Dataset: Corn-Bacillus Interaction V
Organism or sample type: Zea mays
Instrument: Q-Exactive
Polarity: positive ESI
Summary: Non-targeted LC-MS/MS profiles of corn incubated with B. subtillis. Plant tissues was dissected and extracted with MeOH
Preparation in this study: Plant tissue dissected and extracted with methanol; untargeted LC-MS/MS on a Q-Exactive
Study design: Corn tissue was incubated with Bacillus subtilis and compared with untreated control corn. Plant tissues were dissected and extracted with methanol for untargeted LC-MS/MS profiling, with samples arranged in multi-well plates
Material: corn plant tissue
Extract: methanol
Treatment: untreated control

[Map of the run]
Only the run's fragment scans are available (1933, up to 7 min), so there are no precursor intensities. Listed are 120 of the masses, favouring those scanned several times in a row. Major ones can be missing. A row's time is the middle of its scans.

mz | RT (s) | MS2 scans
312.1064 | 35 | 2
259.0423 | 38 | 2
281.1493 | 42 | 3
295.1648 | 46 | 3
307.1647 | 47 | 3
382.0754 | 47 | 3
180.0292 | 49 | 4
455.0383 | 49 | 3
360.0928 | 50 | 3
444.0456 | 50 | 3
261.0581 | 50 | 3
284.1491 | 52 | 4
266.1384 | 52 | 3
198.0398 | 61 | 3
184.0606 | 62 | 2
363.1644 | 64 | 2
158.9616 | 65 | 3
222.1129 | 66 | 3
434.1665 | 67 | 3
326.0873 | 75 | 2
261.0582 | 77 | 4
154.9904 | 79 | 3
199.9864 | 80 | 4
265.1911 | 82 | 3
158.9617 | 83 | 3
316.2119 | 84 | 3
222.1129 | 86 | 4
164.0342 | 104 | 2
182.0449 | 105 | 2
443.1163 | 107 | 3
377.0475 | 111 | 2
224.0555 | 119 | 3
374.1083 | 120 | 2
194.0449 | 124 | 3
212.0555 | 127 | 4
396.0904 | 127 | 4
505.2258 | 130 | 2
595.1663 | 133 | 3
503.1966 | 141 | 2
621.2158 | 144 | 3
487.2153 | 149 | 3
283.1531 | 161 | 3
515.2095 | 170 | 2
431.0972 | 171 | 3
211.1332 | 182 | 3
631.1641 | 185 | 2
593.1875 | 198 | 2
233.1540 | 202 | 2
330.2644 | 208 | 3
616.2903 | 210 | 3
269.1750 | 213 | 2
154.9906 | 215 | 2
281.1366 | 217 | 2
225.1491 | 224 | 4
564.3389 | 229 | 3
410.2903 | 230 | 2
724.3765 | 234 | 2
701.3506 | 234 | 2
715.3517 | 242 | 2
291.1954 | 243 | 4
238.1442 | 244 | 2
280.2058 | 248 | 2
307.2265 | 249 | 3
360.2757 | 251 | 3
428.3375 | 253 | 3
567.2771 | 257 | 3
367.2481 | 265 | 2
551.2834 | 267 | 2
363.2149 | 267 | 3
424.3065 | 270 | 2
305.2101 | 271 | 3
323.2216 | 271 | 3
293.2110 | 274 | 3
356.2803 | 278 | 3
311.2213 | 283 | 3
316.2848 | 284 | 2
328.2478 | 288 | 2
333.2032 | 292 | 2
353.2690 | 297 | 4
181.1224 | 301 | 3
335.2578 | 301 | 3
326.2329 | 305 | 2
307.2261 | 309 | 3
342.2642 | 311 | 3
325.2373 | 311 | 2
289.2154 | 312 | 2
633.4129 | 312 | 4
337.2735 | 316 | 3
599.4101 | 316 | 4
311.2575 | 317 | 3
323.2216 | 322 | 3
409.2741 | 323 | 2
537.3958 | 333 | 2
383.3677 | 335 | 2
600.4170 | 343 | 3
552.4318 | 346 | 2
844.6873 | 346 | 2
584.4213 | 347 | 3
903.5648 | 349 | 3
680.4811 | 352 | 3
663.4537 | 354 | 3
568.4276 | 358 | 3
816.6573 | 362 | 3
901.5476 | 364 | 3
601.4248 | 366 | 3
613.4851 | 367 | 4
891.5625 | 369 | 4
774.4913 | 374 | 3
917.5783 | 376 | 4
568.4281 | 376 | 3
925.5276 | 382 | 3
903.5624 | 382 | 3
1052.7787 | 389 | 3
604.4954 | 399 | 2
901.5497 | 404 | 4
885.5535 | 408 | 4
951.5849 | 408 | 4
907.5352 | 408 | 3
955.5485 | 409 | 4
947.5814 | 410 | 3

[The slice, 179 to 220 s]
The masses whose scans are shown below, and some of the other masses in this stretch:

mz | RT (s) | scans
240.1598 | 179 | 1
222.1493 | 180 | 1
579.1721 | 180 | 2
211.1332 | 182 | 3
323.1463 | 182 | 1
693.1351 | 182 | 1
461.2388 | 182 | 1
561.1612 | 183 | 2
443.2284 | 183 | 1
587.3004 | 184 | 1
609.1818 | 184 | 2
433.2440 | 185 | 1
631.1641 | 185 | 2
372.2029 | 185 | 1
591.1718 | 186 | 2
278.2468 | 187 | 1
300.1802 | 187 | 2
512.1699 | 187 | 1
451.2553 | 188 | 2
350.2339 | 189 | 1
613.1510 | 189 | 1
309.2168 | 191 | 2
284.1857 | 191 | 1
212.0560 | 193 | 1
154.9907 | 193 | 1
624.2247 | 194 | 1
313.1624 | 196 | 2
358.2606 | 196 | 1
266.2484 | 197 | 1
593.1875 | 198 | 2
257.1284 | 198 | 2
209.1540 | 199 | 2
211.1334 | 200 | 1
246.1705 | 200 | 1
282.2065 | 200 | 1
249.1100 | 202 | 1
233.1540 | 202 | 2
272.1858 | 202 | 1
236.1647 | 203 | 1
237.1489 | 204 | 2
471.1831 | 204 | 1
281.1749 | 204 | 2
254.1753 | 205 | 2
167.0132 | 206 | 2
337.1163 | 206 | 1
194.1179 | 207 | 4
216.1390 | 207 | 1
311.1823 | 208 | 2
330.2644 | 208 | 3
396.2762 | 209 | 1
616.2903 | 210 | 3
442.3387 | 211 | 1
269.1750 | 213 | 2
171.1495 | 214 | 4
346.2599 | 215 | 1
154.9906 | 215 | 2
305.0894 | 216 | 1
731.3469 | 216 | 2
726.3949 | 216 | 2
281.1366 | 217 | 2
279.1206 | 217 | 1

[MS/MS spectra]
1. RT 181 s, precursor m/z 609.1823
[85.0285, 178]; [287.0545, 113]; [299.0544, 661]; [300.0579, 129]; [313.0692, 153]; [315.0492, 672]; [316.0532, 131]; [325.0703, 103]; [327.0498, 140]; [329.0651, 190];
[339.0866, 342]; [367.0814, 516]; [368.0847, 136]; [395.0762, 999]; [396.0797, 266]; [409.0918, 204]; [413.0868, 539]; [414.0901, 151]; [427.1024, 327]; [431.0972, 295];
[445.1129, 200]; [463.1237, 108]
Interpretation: Composition C28H33O15+; not identified further. Likely class: Flavonoids.
Peak formulas, by exact mass: 85.0285: C4H5O2+; 287.0545: C15H11O6+; 299.0544: C16H11O6+; 313.0692: C17H13O6+; 315.0492: C16H11O7+; 325.0703: C18H13O6+; 327.0498: C17H11O7+; 329.0651: C17H13O7+; 339.0866: C19H15O6+; 367.0814: C20H15O7+; 413.0868: C21H17O9+ loss of C7H16O6; 427.1024: C22H19O9+ loss of C6H14O6; 431.0972: C21H19O10+ loss of C7H14O5; 445.1129: C22H21O10+ loss of C6H12O5; 463.1237: C22H23O11+ loss of C6H10O4

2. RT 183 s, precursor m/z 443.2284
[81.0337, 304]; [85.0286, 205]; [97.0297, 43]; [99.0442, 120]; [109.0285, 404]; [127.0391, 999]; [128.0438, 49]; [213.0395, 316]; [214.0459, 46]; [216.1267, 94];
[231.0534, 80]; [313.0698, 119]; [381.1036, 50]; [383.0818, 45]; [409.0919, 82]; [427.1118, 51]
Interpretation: Composition C22H35O9+; not identified further.
Peak formulas, by exact mass: 81.0337: C5H5O+; 85.0286: C4H5O2+; 99.0442: C5H7O2+; 109.0285: C6H5O2+; 127.0391: C6H7O3+; 213.0395: C9H9O6+

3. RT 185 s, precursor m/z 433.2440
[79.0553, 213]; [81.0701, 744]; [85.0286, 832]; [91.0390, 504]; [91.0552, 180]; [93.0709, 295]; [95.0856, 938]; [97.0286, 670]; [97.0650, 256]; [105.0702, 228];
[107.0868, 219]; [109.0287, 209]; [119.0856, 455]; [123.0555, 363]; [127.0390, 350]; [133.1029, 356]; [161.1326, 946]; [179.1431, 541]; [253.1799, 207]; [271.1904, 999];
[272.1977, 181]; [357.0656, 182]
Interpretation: Composition C21H37O9+; not identified further. Another ion of the same compound would help confirm this.
Peak formulas, by exact mass: 81.0701: C6H9+; 85.0286: C4H5O2+; 91.0390: C3H7O3+; 91.0552: C7H7+; 95.0856: C7H11+; 97.0286: C5H5O2+; 97.0650: C6H9O+; 105.0702: C8H9+; 109.0287: C6H5O2+; 119.0856: C9H11+; 127.0390: C6H7O3+; 161.1326: C12H17+; 179.1431: C12H19O+; 253.1799: C15H25O3+ loss of C6H12O6; 271.1904: C15H27O4+ loss of C6H10O5

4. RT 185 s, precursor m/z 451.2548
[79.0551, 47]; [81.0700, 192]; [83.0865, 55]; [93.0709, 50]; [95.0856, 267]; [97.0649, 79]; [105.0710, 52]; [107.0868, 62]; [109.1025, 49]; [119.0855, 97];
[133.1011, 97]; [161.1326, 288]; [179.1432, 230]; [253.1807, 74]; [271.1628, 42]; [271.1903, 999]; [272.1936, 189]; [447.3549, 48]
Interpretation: Ion C21H39O10+, likely [M+H]+ of C21H38O10; structure open.
Peak formulas, by exact mass: 79.0551: C6H7+; 81.0700: C6H9+; 83.0865: C6H11+; 93.0709: C7H9+; 95.0856: C7H11+; 97.0649: C6H9O+; 119.0855: C9H11+; 133.1011: C10H13+; 161.1326: C12H17+; 179.1432: C12H19O+; 253.1807: C15H25O3+ loss of C6H14O7; 271.1903: C15H27O4+ loss of C6H12O6

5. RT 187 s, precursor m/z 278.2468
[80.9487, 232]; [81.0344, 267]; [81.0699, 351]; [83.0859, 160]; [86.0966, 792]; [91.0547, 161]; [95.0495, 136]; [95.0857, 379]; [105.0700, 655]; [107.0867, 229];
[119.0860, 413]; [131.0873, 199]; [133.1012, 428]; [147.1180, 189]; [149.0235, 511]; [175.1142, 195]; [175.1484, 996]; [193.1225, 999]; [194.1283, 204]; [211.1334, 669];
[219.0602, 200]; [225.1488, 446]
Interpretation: Low-mass fragments fit 133.1012 C10H13+, 119.0860 C9H11+, 105.0700 C8H9+, 95.0857 C7H11+, 95.0495 C6H7O+, 91.0547 C7H7+, 86.0966 C5H12N+, 83.0859 C6H11+, 81.0699 C6H9+.

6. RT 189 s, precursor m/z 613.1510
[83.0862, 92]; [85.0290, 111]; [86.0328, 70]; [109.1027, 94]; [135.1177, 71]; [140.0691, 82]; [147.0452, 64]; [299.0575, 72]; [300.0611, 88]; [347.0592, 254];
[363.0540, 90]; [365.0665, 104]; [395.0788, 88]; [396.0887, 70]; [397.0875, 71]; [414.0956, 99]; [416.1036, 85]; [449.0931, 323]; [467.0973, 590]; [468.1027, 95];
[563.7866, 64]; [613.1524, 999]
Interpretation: Ion C28H30NaO14+, likely [M+Na]+ of C28H30O14; structure open.
Peak formulas, by exact mass: 83.0862: C6H11+; 85.0290: C4H5O2+; 135.1177: C10H15+; 299.0575: C7H16NaO11+; 300.0611: C14H13NaO6+•; 347.0592: C11H16NaO11+; 363.0540: C11H16NaO12+; 365.0665: C20H13O7+; 395.0788: C12H20NaO13+; 414.0956: C21H18O9+•; 449.0931: C17H21O14+ loss of C11H9Na; 613.1524: precursor

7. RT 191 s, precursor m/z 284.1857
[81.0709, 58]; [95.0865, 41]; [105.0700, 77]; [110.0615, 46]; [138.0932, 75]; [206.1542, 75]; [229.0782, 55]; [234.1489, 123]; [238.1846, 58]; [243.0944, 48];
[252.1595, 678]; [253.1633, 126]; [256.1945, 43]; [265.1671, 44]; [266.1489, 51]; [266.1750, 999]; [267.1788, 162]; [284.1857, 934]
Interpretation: Composition C15H26NO4+; not identified further.
Peak formulas, by exact mass: 81.0709: C6H9+; 95.0865: C7H11+ loss of C8H15NO4; 105.0700: C8H9+ loss of C7H17NO4; 206.1542: C13H20NO+ loss of C2H6O3; 234.1489: C14H20NO2+; 252.1595: C14H22NO3+ loss of CH4O; 266.1750: C15H24NO3+ loss of H2O; 284.1857: precursor

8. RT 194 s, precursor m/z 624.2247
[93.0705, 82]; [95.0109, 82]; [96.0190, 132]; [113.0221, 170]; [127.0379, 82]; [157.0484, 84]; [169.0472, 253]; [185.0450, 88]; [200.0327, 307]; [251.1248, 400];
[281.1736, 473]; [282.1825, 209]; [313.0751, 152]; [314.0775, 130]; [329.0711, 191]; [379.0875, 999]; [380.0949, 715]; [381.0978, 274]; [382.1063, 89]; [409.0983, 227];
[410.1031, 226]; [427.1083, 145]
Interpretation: Low-mass fragments fit 96.0190 C3H2N3O+, 93.0705 C7H9+.

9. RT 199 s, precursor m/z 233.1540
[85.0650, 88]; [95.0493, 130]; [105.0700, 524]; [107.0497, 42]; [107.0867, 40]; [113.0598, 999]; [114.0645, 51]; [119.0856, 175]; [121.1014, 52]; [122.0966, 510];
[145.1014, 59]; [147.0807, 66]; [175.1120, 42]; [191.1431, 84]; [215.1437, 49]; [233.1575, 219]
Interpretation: Ion formula probably C15H21O2+.
Peak formulas, by exact mass: 85.0650: C5H9O+ loss of C10H12O; 95.0493: C6H7O+ loss of C9H14O; 105.0700: C8H9+ loss of C7H12O2; 107.0497: C7H7O+ loss of C8H14O; 113.0598: C6H9O2+ loss of C9H12; 119.0856: C9H11+ loss of C6H10O2; 145.1014: C11H13+ loss of C4H8O2; 147.0807: C10H11O+ loss of C5H10O; 175.1120: C12H15O+ loss of C3H6O; 191.1431: C13H19O+ loss of C2H2O; 215.1437: C15H19O+ loss of H2O
Chance of each structure for C15H20O2 [M+H]+: 1-(2,4,6-trimethylphenyl)hexane-1,5-dione, CC(=O)CCCC(=O)c1c(C)cc(C)cc1C 0.13; not listed 0.87

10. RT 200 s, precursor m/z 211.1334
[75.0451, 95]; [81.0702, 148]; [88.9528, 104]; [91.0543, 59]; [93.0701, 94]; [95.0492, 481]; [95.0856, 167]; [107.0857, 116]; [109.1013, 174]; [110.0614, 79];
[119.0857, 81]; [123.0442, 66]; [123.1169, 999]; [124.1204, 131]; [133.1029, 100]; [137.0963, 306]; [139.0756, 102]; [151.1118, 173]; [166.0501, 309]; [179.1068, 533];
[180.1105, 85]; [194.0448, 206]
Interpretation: Ion C12H19O3+, likely [M+H]+ of C12H18O3; structure open.
Peak formulas, by exact mass: 75.0451: C3H7O2+ loss of C9H12O; 81.0702: C6H9+ loss of C6H10O3; 91.0543: C7H7+ loss of C5H12O3; 93.0701: C7H9+ loss of C5H10O3; 95.0492: C6H7O+ loss of C6H12O2; 95.0856: C7H11+ loss of C5H8O3; 107.0857: C8H11+ loss of C4H8O3; 109.1013: C8H13+ loss of C4H6O3; 119.0857: C9H11+ loss of C3H8O3; 123.0442: C7H7O2+ loss of C5H12O; 123.1169: C9H15+ loss of C3H4O3; 137.0963: C9H13O+ loss of C3H6O2; 139.0756: C8H11O2+ loss of C4H8O; 151.1118: C10H15O+ loss of C2H4O2; 179.1068: C11H15O2+ loss of CH4O

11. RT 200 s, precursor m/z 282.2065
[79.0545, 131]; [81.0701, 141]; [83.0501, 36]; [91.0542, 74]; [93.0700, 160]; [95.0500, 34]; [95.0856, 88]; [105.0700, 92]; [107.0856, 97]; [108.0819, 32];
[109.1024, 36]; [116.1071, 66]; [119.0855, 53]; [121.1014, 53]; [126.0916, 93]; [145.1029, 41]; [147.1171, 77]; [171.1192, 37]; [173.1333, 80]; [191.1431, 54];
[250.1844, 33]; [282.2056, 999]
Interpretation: Composition C16H28NO3+; not identified further.
Peak formulas, by exact mass: 79.0545: C6H7+; 81.0701: C6H9+; 83.0501: C5H7O+ loss of C11H21NO2; 91.0542: C7H7+ loss of C9H21NO3; 93.0700: C7H9+ loss of C9H19NO3; 95.0500: C6H7O+ loss of C10H21NO2; 95.0856: C7H11+ loss of C9H17NO3; 105.0700: C8H9+ loss of C8H19NO3; 107.0856: C8H11+ loss of C8H17NO3; 116.1071: C6H14NO+ loss of C10H14O2; 119.0855: C9H11+ loss of C7H17NO3; 126.0916: C7H12NO+ loss of C9H16O2; 147.1171: C11H15+ loss of C5H13NO3; 173.1333: C13H17+; 191.1431: C13H19O+ loss of C3H9NO2; 282.2056: precursor

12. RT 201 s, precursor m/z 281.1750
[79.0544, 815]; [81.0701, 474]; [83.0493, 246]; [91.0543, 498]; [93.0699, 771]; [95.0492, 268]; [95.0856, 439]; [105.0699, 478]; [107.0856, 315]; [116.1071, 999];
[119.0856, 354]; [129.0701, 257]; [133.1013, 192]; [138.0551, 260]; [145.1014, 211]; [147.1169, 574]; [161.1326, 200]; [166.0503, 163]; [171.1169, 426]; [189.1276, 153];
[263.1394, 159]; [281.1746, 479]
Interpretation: Ion formula probably C16H25O4+.
Peak formulas, by exact mass: 79.0544: C6H7+; 81.0701: C6H9+; 83.0493: C5H7O+ loss of C11H18O3; 91.0543: C7H7+ loss of C9H18O4; 93.0699: C7H9+ loss of C9H16O4; 95.0492: C6H7O+ loss of C10H18O3; 95.0856: C7H11+ loss of C9H14O4; 105.0699: C8H9+ loss of C8H16O4; 107.0856: C8H11+ loss of C8H14O4; 119.0856: C9H11+ loss of C7H14O4; 129.0701: C10H9+; 133.1013: C10H13+ loss of C6H12O4; 145.1014: C11H13+ loss of C5H12O4; 147.1169: C11H15+ loss of C5H10O4; 161.1326: C12H17+ loss of C4H8O4; 171.1169: C13H15+; 189.1276: C13H17O+ loss of C3H8O3; 281.1746: precursor
Chance of each structure for C16H24O4 [M+H]+: CC1CCCC=CC2CC(O)CC2C(O)C=CC(=O)O1 0.20; not listed 0.80

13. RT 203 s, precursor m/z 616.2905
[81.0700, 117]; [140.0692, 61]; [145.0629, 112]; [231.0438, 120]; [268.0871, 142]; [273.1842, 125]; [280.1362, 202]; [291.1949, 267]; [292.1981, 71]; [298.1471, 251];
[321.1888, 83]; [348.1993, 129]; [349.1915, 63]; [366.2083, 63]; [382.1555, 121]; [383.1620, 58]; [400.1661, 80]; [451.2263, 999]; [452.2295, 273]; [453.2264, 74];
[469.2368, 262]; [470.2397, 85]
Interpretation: Ion formula probably C28H46N3O10S+. Another ion of the same compound would help confirm this.
Peak formulas, by exact mass: 81.0700: C6H9+; 145.0629: C8H7N3+•; 268.0871: C18H10N3+; 273.1842: C18H25O2+; 280.1362: C15H22NO2S+; 291.1949: C18H27O3+; 298.1471: C15H24NO3S+; 321.1888: C19H29O2S+; 348.1993: C20H30NO2S+; 366.2083: C20H32NO3S+; 382.1555: C18H26N2O5S+•; 383.1620: C18H27N2O5S+; 451.2263: C23H35N2O5S+ loss of C5H11NO5; 469.2368: C23H37N2O6S+ loss of C5H9NO4

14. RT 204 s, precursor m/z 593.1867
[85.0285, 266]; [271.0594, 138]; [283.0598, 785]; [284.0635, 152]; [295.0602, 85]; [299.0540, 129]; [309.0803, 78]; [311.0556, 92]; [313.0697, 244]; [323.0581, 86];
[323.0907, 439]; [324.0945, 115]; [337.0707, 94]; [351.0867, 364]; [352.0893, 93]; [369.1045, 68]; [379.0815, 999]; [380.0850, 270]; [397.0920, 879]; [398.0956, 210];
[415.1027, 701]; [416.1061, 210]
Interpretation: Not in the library, but it fragments like isovitexin 2''-O-rhamnoside (CC1OC(OC2C(c3c(O)cc4oc(-c5ccc(O)cc5)cc(=O)c4c3O)OC(CO)C(O)C2O)C(O)C(O)C1O) offset by +14.0157 = +CH2. That gives C28H32O14 ([M+H]+). The scaffold is a hypothesis.
Peak formulas, by exact mass: 85.0285: C4H5O2+; 271.0594: C15H11O5+; 283.0598: C16H11O5+; 295.0602: C17H11O5+; 309.0803: C11H17O10+; 311.0556: C17H11O6+; 313.0697: C17H13O6+; 323.0907: C19H15O5+; 337.0707: C19H13O6+; 351.0867: C20H15O6+; 397.0920: C21H17O8+ loss of C7H16O6; 415.1027: C21H19O9+ loss of C7H14O5

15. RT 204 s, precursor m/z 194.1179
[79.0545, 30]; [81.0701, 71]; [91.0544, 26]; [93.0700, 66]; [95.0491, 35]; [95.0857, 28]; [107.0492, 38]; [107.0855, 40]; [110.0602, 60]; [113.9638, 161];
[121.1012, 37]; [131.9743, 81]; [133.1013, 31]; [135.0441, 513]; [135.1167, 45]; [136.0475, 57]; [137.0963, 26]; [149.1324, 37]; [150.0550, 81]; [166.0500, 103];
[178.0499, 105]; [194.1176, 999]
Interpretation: Ion C11H16NO2+, likely [M+H]+ of C11H15NO2; structure open.
Peak formulas, by exact mass: 79.0545: C6H7+ loss of C5H9NO2; 81.0701: C6H9+ loss of C5H7NO2; 91.0544: C7H7+ loss of C4H9NO2; 93.0700: C7H9+ loss of C4H7NO2; 95.0491: C6H7O+ loss of C5H9NO; 95.0857: C7H11+ loss of C4H5NO2; 107.0492: C7H7O+ loss of C4H9NO; 107.0855: C8H11+ loss of C3H5NO2; 110.0602: C6H8NO+ loss of C5H8O; 133.1013: C10H13+ loss of CH3NO2; 135.0441: C8H7O2+ loss of C3H9N; 135.1167: C10H15+ loss of CHNO2; 137.0963: C9H13O+ loss of C2H3NO; 150.0550: C8H8NO2+ loss of C3H8; 194.1176: precursor

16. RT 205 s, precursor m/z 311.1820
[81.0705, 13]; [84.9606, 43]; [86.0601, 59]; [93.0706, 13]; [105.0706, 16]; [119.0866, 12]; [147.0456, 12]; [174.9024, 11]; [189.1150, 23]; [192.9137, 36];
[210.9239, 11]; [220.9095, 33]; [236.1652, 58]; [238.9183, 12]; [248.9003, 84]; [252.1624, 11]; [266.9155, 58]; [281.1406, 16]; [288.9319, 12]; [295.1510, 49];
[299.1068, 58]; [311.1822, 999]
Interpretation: Low-mass fragments fit 105.0706 C8H9+, 93.0706 C7H9+, 86.0601 C4H8NO+, 81.0705 C6H9+.

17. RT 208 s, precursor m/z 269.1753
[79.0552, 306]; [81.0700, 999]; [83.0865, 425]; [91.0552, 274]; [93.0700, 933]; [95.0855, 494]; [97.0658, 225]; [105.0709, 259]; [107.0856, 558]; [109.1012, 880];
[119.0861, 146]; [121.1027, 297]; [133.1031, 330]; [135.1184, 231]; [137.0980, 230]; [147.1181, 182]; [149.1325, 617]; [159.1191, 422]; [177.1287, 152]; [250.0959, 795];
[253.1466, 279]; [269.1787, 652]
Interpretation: Low-mass fragments fit 149.1325 C11H17+, 119.0861 C9H11+, 109.1012 C8H13+, 107.0856 C8H11+, 95.0855 C7H11+, 93.0700 C7H9+, 81.0700 C6H9+. Candidate ion formulas, none certain: C15H25O4+, score 0.11.

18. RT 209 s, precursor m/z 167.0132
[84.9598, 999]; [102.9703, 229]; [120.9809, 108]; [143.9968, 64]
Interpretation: Likely inorganic or metal-containing ion.

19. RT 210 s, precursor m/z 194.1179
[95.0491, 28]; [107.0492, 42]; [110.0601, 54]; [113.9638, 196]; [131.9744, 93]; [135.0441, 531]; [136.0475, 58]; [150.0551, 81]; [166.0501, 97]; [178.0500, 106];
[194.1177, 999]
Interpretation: Ion C11H16NO2+, likely [M+H]+ of C11H15NO2; structure open.
Peak formulas, by exact mass: 95.0491: C6H7O+ loss of C5H9NO; 107.0492: C7H7O+ loss of C4H9NO; 110.0601: C6H8NO+ loss of C5H8O; 135.0441: C8H7O2+ loss of C3H9N; 150.0551: C8H8NO2+ loss of C3H8; 194.1177: precursor

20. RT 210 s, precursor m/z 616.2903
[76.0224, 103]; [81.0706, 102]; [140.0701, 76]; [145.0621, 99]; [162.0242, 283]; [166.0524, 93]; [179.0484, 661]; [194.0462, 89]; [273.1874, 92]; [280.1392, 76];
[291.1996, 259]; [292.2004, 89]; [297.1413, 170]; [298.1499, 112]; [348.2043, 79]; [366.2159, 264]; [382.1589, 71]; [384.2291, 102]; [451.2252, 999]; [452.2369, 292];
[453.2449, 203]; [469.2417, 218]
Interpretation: Ion formula probably C28H46N3O10S+. Another ion of the same compound would help confirm this.
Peak formulas, by exact mass: 76.0224: C2H6NS+; 81.0706: C6H9+; 140.0701: C7H10NO2+; 162.0242: C8H6N2S+•; 273.1874: C15H29O2S+; 280.1392: C11H22NO7+; 291.1996: C15H31O3S+; 297.1413: C18H21N2S+; 298.1499: C11H24NO8+; 366.2159: C19H30N2O5+•; 384.2291: C22H30N3O3+; 452.2369: C26H34N3O2S+; 453.2449: C19H37N2O10+ loss of C9H9NS

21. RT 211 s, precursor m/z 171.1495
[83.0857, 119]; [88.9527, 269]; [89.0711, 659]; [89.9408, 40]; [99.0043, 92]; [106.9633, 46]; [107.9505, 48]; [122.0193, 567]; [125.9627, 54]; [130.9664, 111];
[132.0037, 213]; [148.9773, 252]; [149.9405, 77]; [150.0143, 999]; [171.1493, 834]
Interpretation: Ion formula probably C9H19N2O+. The call may need more than this one scan. Some main peaks are unassigned, so the spectrum may be mixed.

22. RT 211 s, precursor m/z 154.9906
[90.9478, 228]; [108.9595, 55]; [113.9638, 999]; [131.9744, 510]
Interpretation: Likely inorganic or metal-containing ion.

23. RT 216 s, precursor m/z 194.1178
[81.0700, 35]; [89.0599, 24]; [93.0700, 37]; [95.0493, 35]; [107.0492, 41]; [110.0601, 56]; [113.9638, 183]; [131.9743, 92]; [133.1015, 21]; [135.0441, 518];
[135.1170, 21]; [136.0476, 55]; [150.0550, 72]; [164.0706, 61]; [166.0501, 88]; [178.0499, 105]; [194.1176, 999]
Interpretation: Ion C11H16NO2+, likely [M+H]+ of C11H15NO2; structure open.
Peak formulas, by exact mass: 81.0700: C6H9+ loss of C5H7NO2; 93.0700: C7H9+ loss of C4H7NO2; 95.0493: C6H7O+ loss of C5H9NO; 107.0492: C7H7O+ loss of C4H9NO; 110.0601: C6H8NO+ loss of C5H8O; 133.1015: C10H13+ loss of CH3NO2; 135.0441: C8H7O2+ loss of C3H9N; 135.1170: C10H15+ loss of CHNO2; 150.0550: C8H8NO2+ loss of C3H8; 164.0706: C9H10NO2+ loss of C2H6; 194.1176: precursor

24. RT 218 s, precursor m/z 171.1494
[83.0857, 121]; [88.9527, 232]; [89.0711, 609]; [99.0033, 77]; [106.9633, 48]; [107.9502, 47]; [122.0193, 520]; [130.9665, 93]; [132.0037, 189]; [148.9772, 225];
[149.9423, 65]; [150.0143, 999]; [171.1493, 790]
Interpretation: Ion formula probably C9H19N2O+. The call may need more than this one scan. Some main peaks are unassigned, so the spectrum may be mixed.

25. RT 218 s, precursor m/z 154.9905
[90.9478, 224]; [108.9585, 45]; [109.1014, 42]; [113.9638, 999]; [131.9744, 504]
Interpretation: Likely inorganic or metal-containing ion.

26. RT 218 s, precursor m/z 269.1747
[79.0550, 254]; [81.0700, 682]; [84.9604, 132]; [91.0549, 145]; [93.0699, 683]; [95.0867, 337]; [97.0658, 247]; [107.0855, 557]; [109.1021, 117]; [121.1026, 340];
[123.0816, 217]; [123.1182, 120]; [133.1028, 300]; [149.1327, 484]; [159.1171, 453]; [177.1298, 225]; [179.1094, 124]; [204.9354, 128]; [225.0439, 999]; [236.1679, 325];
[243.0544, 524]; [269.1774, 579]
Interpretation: Low-mass fragments fit 149.1327 C11H17+, 107.0855 C8H11+, 93.0699 C7H9+, 91.0549 C7H7+, 81.0700 C6H9+, 79.0550 C6H7+.

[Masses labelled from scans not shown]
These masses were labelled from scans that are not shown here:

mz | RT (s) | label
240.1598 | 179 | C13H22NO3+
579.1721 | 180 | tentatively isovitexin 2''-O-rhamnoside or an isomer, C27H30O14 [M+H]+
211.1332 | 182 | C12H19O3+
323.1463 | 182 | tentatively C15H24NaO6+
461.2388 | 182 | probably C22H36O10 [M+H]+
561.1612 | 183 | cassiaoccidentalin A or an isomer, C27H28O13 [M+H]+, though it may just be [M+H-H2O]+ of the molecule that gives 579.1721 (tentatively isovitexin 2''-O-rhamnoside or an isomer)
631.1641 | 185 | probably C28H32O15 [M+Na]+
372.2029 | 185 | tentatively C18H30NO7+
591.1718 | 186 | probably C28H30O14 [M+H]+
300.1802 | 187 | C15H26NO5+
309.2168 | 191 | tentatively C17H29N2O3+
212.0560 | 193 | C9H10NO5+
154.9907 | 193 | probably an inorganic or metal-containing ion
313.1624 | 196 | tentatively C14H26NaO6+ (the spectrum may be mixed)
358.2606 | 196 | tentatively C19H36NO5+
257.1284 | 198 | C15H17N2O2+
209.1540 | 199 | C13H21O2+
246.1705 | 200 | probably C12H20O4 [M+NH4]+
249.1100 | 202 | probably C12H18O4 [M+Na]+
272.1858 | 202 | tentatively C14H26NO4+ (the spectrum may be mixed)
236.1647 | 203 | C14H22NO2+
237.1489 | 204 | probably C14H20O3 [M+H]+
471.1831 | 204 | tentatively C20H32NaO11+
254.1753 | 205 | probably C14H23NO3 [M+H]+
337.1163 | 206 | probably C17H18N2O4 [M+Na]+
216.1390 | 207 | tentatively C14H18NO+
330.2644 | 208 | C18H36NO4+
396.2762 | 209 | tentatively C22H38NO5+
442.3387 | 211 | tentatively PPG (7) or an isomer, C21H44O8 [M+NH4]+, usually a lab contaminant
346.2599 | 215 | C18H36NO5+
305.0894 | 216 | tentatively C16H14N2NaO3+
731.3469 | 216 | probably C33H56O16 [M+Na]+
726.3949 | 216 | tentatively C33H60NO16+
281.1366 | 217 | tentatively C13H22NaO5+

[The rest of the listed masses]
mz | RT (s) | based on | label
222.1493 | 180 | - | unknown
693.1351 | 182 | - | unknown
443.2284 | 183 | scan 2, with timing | probably [M+H-H2O]+ of the molecule that gives 461.2388 (C22H36O10)
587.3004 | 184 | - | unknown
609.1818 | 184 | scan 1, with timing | probably [M+H]+ of the molecule that gives 631.1641 (C28H32O15)
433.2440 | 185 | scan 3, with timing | probably [M+H-H2O]+ of the molecule that gives 451.2553 (C21H38O10)
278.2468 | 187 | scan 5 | unknown
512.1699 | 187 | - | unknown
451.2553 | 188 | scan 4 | probably C21H38O10 [M+H]+
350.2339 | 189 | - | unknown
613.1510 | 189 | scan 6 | probably C28H30O14 [M+Na]+
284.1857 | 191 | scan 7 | C15H26NO4+
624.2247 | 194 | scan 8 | unknown
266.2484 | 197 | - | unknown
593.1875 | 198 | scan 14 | probably C28H32O14 [M+H]+
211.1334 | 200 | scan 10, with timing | probably [M+H-H2O]+ of the molecule that gives 246.1705 (C12H20O4)
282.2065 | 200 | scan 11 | C16H28NO3+
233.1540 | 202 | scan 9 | tentatively C15H21O2+
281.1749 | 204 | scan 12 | tentatively C16H25O4+
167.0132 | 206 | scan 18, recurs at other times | probably an inorganic or metal-containing ion (perhaps background, or a peak's tail)
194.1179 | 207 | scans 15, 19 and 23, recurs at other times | probably C11H15NO2 [M+H]+ (perhaps background, or a peak's tail)
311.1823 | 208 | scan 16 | unknown
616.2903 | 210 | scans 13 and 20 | tentatively C28H46N3O10S+
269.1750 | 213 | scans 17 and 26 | unknown
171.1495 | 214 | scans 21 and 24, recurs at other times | tentatively C9H19N2O+ (the spectrum may be mixed) (perhaps background, or a peak's tail)
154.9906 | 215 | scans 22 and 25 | probably an inorganic or metal-containing ion
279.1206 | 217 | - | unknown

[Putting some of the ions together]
- At 182 s, 2 masses probably come from one molecule, C22H36O10: 461.2388 [M+H]+ and 443.2284 [M+H-H2O]+.
- At 185 s, 2 masses probably come from one molecule, C28H32O15: 631.1641 [M+Na]+ and 609.1818 [M+H]+.
- At 188 s, 2 masses probably come from one molecule, C21H38O10: 451.2553 [M+H]+ and 433.2440 [M+H-H2O]+.
- At 200 s, 2 masses probably come from one molecule, C12H20O4: 246.1705 [M+NH4]+ and 211.1334 [M+H-H2O]+.